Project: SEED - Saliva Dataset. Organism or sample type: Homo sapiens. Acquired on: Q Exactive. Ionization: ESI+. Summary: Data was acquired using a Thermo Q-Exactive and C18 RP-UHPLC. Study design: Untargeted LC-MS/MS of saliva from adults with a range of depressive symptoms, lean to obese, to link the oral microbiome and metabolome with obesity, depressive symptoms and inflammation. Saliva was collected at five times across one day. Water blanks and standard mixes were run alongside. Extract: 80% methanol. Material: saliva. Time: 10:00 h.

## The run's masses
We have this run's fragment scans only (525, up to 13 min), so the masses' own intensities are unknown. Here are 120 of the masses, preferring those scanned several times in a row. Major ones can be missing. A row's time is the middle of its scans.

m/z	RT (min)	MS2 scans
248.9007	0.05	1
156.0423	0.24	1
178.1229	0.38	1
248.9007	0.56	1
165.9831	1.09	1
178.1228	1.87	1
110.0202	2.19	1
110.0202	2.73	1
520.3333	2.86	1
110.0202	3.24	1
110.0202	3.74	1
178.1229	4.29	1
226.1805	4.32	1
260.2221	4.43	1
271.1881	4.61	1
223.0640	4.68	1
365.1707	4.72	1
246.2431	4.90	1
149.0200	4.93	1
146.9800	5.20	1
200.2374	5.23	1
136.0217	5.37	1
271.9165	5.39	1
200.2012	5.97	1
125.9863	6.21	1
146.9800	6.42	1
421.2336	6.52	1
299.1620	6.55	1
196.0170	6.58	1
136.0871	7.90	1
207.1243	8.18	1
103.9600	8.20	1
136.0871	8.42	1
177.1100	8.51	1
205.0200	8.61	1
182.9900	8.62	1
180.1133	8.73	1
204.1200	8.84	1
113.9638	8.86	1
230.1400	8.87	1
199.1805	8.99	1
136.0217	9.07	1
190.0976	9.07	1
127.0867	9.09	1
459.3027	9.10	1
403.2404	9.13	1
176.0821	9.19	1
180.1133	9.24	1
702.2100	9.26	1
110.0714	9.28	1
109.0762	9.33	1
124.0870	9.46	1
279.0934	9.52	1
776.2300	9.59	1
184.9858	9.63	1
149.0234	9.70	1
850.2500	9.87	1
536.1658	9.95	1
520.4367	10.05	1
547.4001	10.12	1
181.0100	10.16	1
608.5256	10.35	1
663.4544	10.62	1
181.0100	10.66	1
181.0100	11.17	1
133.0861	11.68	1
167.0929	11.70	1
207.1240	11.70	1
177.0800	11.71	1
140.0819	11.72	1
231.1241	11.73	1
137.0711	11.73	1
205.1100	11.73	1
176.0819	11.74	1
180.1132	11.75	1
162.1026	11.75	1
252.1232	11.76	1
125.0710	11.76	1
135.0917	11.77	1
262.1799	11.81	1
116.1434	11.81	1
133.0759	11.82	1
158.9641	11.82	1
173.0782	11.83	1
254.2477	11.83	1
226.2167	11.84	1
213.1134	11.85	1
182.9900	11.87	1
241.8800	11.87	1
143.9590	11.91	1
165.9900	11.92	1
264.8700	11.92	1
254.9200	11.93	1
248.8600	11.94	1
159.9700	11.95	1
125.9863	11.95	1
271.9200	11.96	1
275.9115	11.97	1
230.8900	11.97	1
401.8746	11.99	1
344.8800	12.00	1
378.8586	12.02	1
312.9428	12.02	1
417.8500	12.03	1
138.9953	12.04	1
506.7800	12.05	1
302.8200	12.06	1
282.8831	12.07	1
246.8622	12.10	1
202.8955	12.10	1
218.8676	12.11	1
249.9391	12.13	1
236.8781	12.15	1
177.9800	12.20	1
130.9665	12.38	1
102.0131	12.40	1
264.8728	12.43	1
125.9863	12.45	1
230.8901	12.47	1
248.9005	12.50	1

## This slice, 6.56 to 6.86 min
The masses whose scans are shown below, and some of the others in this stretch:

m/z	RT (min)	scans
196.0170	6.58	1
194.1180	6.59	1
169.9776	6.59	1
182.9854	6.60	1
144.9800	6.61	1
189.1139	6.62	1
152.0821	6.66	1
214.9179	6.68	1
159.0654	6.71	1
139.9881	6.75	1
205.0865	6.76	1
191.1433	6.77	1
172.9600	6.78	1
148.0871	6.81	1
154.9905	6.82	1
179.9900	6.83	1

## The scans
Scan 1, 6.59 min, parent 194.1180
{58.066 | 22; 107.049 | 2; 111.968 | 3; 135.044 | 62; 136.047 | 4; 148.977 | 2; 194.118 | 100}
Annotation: [M]+ of C11H16NO2; best candidate, uncertain: (4-carboxyphenyl)methyl-trimethylazanium, C[N+](C)(C)Cc1ccc(C(=O)O)cc1.
Ranked candidates for C11H16NO2 [M]+: 58% (4-carboxyphenyl)methyl-trimethylazanium, C[N+](C)(C)Cc1ccc(C(=O)O)cc1; 6% (3-carboxyphenyl)methyl-trimethylazanium, C[N+](C)(C)Cc1cccc(C(=O)O)c1; 36% not listed
Assigned peaks: 58.066 C3H8N+; 135.044 C8H7O2+ (C3H9N lost); 194.118 precursor

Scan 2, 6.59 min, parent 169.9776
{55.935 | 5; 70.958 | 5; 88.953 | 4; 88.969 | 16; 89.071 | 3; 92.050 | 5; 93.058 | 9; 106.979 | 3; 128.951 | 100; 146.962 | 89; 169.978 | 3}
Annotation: Reads as inorganic or metal-containing ion.

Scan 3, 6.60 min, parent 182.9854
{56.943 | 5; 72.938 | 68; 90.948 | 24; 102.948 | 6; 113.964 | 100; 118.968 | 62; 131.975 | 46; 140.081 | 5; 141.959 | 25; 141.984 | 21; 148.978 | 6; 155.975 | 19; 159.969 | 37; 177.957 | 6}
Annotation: Reads as inorganic or metal-containing ion.

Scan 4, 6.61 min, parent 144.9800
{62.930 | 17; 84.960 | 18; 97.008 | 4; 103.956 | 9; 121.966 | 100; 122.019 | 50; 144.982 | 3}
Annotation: Reads as inorganic or metal-containing ion.

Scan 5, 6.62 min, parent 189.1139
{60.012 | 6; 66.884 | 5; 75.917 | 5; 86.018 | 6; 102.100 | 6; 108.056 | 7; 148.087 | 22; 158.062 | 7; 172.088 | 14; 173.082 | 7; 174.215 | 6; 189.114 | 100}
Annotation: Ion formula probably C10H13N4+.
Assigned peaks: 108.056 C5H6N3+ (C5H7N lost); 148.087 C8H10N3+ (C2H3N lost); 172.088 C10H10N3+ (NH3 lost); 173.082 C9H9N4+ (CH4 lost); 189.114 precursor

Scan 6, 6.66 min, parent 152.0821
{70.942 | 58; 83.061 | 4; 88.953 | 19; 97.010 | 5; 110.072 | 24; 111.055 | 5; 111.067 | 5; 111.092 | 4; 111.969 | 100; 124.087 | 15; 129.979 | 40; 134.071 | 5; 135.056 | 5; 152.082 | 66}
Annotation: Ion formula probably C7H10N3O+. This spectrum alone may not be enough to confirm it. Much of the strong signal is not assigned to this ion.

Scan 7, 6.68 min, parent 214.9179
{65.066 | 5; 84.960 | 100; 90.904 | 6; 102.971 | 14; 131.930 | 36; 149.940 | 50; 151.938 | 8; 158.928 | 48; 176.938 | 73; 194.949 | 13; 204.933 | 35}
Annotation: Reads as inorganic or metal-containing ion.

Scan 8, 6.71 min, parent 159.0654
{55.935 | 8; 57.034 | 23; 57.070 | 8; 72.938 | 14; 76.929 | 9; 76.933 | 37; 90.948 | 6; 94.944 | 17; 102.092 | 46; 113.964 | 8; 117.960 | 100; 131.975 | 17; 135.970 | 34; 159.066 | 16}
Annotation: Ion formula probably C7H11O4+. This scan alone may not settle the call. Much of the strong signal is not assigned to this ion.

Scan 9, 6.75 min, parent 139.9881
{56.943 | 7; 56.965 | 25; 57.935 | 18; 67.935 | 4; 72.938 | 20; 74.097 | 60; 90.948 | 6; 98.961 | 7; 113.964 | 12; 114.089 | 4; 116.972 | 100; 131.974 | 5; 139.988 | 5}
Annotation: Reads as inorganic or metal-containing ion.

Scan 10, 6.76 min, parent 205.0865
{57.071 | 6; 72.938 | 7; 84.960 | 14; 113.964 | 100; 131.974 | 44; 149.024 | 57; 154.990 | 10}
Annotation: Composition C12H13O3+; not identified further. This scan alone may not settle the call. Much of the strong signal is not assigned to this ion.

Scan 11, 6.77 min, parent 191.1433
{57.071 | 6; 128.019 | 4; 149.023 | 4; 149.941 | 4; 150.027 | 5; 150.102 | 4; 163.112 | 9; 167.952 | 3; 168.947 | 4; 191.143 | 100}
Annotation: Ion formula probably C13H19O+.

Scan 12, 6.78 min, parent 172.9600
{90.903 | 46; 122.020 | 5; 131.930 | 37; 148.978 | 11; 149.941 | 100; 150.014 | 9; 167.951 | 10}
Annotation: Reads as inorganic or metal-containing ion.

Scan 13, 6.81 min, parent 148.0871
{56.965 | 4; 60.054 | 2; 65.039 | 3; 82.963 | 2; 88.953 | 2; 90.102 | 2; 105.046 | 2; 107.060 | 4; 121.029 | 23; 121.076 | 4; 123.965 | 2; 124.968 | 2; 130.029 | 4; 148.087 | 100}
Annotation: Ion formula probably C8H10N3+.

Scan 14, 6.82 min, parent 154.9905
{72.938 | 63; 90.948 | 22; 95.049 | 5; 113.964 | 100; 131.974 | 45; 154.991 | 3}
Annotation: Reads as inorganic or metal-containing ion.

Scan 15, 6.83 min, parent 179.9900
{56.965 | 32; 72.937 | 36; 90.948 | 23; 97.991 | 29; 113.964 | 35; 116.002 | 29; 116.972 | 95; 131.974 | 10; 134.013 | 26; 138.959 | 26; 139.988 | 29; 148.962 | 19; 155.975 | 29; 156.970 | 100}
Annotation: Reads as inorganic or metal-containing ion.

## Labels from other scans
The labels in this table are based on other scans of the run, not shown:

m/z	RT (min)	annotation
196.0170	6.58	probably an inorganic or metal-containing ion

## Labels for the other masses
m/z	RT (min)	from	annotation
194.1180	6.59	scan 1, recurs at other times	tentatively (4-carboxyphenyl)methyl-trimethylazanium, C11H16NO2 [M]+, usually a lab contaminant (perhaps background, or a peak's tail)
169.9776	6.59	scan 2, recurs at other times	probably an inorganic or metal-containing ion (perhaps background, or a peak's tail)
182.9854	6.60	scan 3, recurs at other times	probably an inorganic or metal-containing ion (perhaps background, or a peak's tail)
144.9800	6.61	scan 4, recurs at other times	probably an inorganic or metal-containing ion (perhaps background, or a peak's tail)
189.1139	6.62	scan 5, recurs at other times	tentatively C10H13N4+ (perhaps background, or a peak's tail)
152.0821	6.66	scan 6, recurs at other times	tentatively C7H10N3O+ (the spectrum may be mixed) (perhaps background, or a peak's tail)
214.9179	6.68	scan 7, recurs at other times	probably an inorganic or metal-containing ion (perhaps background, or a peak's tail)
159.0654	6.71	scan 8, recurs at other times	tentatively C7H11O4+ (the spectrum may be mixed) (perhaps background, or a peak's tail)
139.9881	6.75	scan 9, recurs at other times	probably an inorganic or metal-containing ion (perhaps background, or a peak's tail)
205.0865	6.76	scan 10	probably C12H13O3+ (the spectrum may be mixed)
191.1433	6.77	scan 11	tentatively C13H19O+
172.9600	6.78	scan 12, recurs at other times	probably an inorganic or metal-containing ion (perhaps background, or a peak's tail)
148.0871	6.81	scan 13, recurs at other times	tentatively C8H10N3+ (perhaps background, or a peak's tail)
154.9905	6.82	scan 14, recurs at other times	probably an inorganic or metal-containing ion (perhaps background, or a peak's tail)
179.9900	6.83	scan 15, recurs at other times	probably an inorganic or metal-containing ion (perhaps background, or a peak's tail)